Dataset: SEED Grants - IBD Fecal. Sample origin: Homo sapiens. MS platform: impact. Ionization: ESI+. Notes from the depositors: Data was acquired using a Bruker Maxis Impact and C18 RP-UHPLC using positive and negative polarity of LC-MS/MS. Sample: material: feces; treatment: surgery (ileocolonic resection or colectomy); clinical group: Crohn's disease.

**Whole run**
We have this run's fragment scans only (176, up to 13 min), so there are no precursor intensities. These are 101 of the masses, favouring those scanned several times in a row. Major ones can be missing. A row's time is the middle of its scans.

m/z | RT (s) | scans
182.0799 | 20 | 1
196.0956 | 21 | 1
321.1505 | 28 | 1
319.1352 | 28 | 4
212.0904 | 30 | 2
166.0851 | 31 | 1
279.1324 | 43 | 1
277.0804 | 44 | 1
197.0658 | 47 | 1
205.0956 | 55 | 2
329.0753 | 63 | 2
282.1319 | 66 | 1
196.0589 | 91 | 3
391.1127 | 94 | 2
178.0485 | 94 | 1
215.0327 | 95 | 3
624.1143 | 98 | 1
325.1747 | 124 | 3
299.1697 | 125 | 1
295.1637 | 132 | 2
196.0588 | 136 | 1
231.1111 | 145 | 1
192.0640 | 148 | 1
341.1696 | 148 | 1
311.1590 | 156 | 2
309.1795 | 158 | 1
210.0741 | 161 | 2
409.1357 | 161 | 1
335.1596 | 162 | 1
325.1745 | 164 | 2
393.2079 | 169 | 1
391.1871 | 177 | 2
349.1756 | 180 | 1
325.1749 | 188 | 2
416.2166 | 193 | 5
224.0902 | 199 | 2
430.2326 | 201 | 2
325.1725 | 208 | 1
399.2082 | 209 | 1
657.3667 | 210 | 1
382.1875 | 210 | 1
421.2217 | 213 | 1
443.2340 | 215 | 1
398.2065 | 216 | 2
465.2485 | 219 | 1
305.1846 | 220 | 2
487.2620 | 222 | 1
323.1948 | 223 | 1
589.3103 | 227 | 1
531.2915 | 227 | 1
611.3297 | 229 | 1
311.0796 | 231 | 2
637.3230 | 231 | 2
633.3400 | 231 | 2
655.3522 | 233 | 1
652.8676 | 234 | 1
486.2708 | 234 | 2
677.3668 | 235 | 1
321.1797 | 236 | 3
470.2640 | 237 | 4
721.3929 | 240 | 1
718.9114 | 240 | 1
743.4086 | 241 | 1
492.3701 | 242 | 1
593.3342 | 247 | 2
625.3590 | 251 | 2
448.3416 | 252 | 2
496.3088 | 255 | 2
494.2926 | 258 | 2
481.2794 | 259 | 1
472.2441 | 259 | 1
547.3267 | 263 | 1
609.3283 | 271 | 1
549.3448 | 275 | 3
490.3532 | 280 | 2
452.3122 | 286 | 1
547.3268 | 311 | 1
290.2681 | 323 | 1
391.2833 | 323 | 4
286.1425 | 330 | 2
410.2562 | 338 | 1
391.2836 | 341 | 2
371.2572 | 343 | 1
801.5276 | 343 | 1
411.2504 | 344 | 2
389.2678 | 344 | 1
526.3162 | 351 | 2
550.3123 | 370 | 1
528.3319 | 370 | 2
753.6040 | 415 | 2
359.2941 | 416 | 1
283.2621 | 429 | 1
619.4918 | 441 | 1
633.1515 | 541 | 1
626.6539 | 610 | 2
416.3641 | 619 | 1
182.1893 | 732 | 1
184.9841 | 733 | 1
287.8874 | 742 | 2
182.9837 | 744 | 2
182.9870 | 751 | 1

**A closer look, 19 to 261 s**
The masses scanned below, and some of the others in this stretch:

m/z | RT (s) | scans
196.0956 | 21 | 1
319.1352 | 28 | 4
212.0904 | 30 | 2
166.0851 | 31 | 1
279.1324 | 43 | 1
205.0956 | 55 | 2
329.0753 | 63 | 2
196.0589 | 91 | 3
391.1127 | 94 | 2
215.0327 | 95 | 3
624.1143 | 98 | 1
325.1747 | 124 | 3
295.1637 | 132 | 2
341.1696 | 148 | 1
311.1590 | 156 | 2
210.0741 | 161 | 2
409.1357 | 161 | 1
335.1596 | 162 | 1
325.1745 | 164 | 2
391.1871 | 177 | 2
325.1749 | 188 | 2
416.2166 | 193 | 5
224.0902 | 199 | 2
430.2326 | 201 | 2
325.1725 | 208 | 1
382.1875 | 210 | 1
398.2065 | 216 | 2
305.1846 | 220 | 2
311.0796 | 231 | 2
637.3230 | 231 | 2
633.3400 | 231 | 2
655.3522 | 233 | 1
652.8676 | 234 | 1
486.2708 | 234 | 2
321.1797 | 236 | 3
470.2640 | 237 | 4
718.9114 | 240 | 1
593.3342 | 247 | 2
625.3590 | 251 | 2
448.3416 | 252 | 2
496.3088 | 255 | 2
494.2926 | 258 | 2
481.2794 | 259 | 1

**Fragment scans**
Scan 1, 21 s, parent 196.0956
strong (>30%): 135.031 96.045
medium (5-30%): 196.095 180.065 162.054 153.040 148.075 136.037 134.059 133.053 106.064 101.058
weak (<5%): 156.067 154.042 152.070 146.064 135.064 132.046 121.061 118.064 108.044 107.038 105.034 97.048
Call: Likely formula C10H13NO3 ([M+H]+, ion C10H14NO3+).
Assigned peaks:
  m/z 196.095 C10H14NO3+ (precursor)
  m/z 180.065 C9H10NO3+ loss of CH4
  m/z 162.054 C9H8NO2+
  m/z 148.075 C9H10NO+ loss of CH4O2
  m/z 134.059 C8H8NO+ loss of C2H6O2
  m/z 108.044 C6H6NO+ loss of C4H8O2
  m/z 106.064 C7H8N+ loss of C3H6O3
  m/z 101.058 C5H9O2+ loss of C5H5NO
  m/z 96.045 C5H6NO+

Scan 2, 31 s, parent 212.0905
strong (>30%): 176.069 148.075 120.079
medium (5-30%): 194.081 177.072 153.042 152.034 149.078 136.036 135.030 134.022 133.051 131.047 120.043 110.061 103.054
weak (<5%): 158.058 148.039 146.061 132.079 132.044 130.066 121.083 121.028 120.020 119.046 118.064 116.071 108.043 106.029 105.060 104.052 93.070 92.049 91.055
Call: Likely formula C10H13NO4 ([M+H]+, ion C10H14NO4+). Class: Benzene and substituted derivatives.
Candidates for C10H13NO4 [M+H]+, with the chance of each:
  CC(O)CNc1cc(C(=O)O)ccc1O: 0.17
  CC(O)CNc1c(O)cccc1C(=O)O: 0.10
  CC(O)CNc1ccc(O)c(C(=O)O)c1 (in silico): 0.07
  not listed: 0.66
Assigned peaks:
  m/z 194.081 C10H12NO3+ loss of H2O
  m/z 176.069 C10H10NO2+ loss of 2 H2O
  m/z 152.034 C7H6NO3+ loss of C3H8O
  m/z 148.075 C9H10NO+ loss of CH2O2 + H2O
  m/z 134.022 C7H4NO2+
  m/z 132.079 C9H10N+ loss of CH4O4
  m/z 131.047 C9H7O+
  m/z 120.079 C8H10N+ loss of C2H4O4
  m/z 120.043 C7H6NO+ loss of C3H8O3
  m/z 110.061 C6H8NO+
  m/z 103.054 C8H7+
  m/z 92.049 C6H6N+

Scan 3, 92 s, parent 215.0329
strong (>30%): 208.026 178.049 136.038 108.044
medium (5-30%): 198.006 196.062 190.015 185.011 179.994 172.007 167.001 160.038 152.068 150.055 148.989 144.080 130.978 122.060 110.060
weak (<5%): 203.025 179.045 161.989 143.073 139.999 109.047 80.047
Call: Probably not a sample metabolite as such: calcium adduct ion, CaC6H11N2O4+.

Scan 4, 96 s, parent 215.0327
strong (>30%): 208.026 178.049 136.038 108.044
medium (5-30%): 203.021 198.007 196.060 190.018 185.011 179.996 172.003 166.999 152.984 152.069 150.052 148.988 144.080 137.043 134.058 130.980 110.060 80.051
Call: Probably not a sample metabolite as such: calcium adduct ion, CaC6H11N2O4+.

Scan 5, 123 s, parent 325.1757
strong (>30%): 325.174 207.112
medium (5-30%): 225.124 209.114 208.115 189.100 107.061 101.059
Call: Candidate ion formulas, none certain: C16H25N2O5+ 0.20. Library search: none.

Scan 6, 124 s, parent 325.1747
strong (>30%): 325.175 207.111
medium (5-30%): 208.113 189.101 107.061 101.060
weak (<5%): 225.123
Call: Candidate ion formulas, none certain: C16H25N2O5+ 0.65. Top candidate: [M+H]+ of C16H24N2O5. Under C16H25N2O5+: assigned ions: 207.111 C11H15N2O2+, 189.101 C11H13N2O+, 107.061 C6H7N2+, 101.060 C5H9O2+. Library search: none.

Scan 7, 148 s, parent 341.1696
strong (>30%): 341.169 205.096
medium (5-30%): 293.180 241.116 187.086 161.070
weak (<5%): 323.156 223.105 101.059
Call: Likely formula C16H24N2O6 ([M+H]+, ion C16H25N2O6+).
Assigned peaks:
  m/z 341.169 C16H25N2O6+ (precursor)
  m/z 323.156 C16H23N2O5+ loss of H2O
  m/z 241.116 C11H17N2O4+
  m/z 223.105 C11H15N2O3+
  m/z 205.096 C11H13N2O2+
  m/z 187.086 C11H11N2O+
  m/z 161.070 C9H9N2O+
  m/z 101.059 C5H9O2+

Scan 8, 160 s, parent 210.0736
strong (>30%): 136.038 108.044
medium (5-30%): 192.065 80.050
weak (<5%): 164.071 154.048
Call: Likely 2-hydroxy-5-(propanoylamino)benzoic acid, CCC(=O)Nc1ccc(O)c(C(=O)O)c1 (C10H11NO4, [M+H]+). Class: Benzene and substituted derivatives.
Candidates for C10H11NO4 [M+H]+, with the chance of each:
  2-hydroxy-5-(propanoylamino)benzoic acid, CCC(=O)Nc1ccc(O)c(C(=O)O)c1: 0.79
  not listed: 0.21
Assigned peaks:
  m/z 192.065 C10H10NO3+ loss of H2O
  m/z 154.048 C7H8NO3+ loss of C3H4O
  m/z 136.038 C7H6NO2+ loss of C3H6O2
  m/z 108.044 C6H6NO+
  m/z 80.050 C5H6N+

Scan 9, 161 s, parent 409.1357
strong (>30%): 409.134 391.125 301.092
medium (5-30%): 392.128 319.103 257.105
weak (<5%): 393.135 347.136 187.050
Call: Losses from the precursor: H2O to 391.125. Candidate ion formulas, none certain: C17H21N4O8+ 0.14. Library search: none.

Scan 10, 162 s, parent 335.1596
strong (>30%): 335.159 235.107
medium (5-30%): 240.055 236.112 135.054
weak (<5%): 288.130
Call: Candidate ion formulas, none certain: C17H23N2O5+ 0.25. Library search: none.

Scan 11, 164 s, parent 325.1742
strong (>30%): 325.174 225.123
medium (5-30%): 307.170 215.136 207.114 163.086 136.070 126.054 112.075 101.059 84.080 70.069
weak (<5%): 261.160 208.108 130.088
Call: Ion formula probably C16H25N2O5+. A better scan would help confirm this.
Assigned peaks:
  m/z 325.174 C16H25N2O5+ (precursor)
  m/z 261.160 C15H21N2O2+ loss of CH2O2 + H2O
  m/z 225.123 C11H17N2O3+
  m/z 215.136 C10H19N2O3+
  m/z 163.086 C9H11N2O+
  m/z 126.054 C6H8NO2+
  m/z 112.075 C6H10NO+
  m/z 101.059 C5H9O2+
  m/z 84.080 C5H10N+

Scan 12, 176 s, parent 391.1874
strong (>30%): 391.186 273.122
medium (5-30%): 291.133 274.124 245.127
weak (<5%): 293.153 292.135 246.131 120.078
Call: Ion formula probably C20H27N2O6+. A better scan would help confirm this.
Assigned peaks:
  m/z 391.186 C20H27N2O6+ (precursor)
  m/z 291.133 C15H19N2O4+
  m/z 273.122 C15H17N2O3+
  m/z 245.127 C14H17N2O2+

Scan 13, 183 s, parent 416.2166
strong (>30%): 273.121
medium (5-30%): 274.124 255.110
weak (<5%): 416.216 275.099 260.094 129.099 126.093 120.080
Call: Ion formula probably C22H30N3O5+.
Assigned peaks:
  m/z 416.216 C22H30N3O5+ (precursor)
  m/z 273.121 C15H17N2O3+
  m/z 255.110 C15H15N2O2+

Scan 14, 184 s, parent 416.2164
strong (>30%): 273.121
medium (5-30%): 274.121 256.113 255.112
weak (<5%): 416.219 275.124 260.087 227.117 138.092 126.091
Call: Ion formula probably C22H30N3O5+.
Assigned peaks:
  m/z 416.219 C22H30N3O5+ (precursor)
  m/z 274.121 C19H16NO+
  m/z 273.121 C15H17N2O3+
  m/z 256.113 C19H14N+
  m/z 255.112 C15H15N2O2+
  m/z 227.117 C14H15N2O+
  m/z 126.091 C7H12NO+

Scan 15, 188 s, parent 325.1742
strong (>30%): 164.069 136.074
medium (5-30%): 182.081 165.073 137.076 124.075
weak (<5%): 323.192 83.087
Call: Ion formula probably C16H25N2O5+. This spectrum alone may not be enough to confirm it.
Assigned peaks:
  m/z 182.081 C9H12NO3+
  m/z 164.069 C9H10NO2+
  m/z 136.074 C8H10NO+
  m/z 124.075 C7H10NO+

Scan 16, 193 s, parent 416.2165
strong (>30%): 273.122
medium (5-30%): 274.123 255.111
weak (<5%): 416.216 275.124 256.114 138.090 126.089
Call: Ion formula probably C22H30N3O5+.
Assigned peaks:
  m/z 416.216 C22H30N3O5+ (precursor)
  m/z 273.122 C15H17N2O3+
  m/z 255.111 C15H15N2O2+

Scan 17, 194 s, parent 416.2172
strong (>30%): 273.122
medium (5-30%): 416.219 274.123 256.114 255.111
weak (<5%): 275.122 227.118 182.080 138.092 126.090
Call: Ion formula probably C22H30N3O5+.
Assigned peaks:
  m/z 416.219 C22H30N3O5+ (precursor)
  m/z 273.122 C15H17N2O3+
  m/z 255.111 C15H15N2O2+

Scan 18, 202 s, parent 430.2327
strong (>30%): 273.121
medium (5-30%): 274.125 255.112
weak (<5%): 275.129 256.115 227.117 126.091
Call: Likely formula C23H31N3O5 ([M+H]+, ion C23H32N3O5+).
Assigned peaks:
  m/z 273.121 C15H17N2O3+
  m/z 255.112 C15H15N2O2+

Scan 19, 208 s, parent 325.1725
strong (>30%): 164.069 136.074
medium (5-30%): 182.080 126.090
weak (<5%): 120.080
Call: Candidate ion formulas, none certain: C16H25N2O5+ 0.12. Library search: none.

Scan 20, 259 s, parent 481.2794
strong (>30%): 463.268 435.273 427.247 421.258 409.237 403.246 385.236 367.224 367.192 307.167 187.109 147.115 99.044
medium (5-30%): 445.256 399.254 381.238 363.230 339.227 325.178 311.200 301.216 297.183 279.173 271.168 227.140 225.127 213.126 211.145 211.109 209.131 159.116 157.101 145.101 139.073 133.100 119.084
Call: Likely formula C26H40O8 ([M+H]+, ion C26H41O8+).
Assigned peaks:
  m/z 463.268 C26H39O7+ loss of H2O
  m/z 445.256 C26H37O6+ loss of 2 H2O
  m/z 435.273 C25H39O6+ loss of CH2O2
  m/z 427.247 C26H35O5+ loss of 3 H2O
  m/z 421.258 C24H37O6+ loss of C2H4O2
  m/z 409.237 C26H33O4+
  m/z 403.246 C24H35O5+ loss of C2H6O3
  m/z 385.236 C24H33O4+
  m/z 381.238 C25H33O3+
  m/z 367.224 C24H31O3+
  m/z 363.230 C25H31O2+
  m/z 339.227 C23H31O2+
  m/z 301.216 C20H29O2+
  m/z 271.168 C18H23O2+
  m/z 227.140 C16H19O+
  m/z 225.127 C16H17O+
  m/z 213.126 C15H17O+
  m/z 211.145 C16H19+
  m/z 211.109 C15H15O+
  m/z 209.131 C16H17+
  m/z 187.109 C13H15O+
  m/z 159.116 C12H15+
  m/z 157.101 C12H13+
  m/z 147.115 C11H15+
  m/z 145.101 C11H13+
  m/z 139.073 C8H11O2+
  m/z 133.100 C10H13+
  m/z 119.084 C9H11+
  m/z 99.044 C5H7O2+

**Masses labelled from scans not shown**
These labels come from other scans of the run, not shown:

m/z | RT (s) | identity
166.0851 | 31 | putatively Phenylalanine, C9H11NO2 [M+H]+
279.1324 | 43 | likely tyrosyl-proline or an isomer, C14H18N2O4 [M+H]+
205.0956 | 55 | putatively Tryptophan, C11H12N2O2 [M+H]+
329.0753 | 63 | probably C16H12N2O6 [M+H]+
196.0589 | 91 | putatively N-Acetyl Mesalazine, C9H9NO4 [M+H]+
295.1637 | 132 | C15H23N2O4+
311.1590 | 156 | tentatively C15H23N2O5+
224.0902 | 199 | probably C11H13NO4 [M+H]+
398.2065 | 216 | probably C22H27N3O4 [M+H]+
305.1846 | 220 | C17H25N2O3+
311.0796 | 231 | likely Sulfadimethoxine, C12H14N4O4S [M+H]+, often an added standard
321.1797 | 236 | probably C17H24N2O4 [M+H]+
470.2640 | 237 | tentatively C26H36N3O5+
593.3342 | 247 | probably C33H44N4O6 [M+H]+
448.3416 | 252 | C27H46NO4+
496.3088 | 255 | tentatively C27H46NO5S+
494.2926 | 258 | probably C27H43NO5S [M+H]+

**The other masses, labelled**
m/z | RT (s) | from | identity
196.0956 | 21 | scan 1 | probably C10H13NO3 [M+H]+
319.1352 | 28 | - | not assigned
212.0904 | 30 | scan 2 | probably C10H13NO4 [M+H]+
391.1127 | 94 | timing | probably [2M+H]+ of the molecule that gives 196.0589 (putatively N-Acetyl Mesalazine)
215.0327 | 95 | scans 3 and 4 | probably a calcium adduct ion
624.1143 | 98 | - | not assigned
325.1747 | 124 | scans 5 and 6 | not assigned
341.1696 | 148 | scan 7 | probably C16H24N2O6 [M+H]+
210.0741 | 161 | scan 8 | likely 2-hydroxy-5-(propanoylamino)benzoic acid, C10H11NO4 [M+H]+
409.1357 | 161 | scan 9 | not assigned
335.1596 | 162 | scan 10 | not assigned
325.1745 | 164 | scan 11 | tentatively C16H25N2O5+
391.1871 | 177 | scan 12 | tentatively C20H27N2O6+
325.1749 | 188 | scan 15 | tentatively C16H25N2O5+
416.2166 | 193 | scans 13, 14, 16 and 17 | tentatively C22H30N3O5+
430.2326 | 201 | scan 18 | probably C23H31N3O5 [M+H]+
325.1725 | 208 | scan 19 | not assigned
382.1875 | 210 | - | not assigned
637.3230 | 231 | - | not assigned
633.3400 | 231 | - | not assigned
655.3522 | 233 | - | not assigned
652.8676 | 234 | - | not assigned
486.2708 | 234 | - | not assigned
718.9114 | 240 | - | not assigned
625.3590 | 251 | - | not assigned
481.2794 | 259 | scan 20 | probably C26H40O8 [M+H]+

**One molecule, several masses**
- At 91 s, 2 masses probably come from one molecule, putatively N-Acetyl Mesalazine (C9H9NO4): 196.0589 [M+H]+ and 391.1127 [2M+H]+.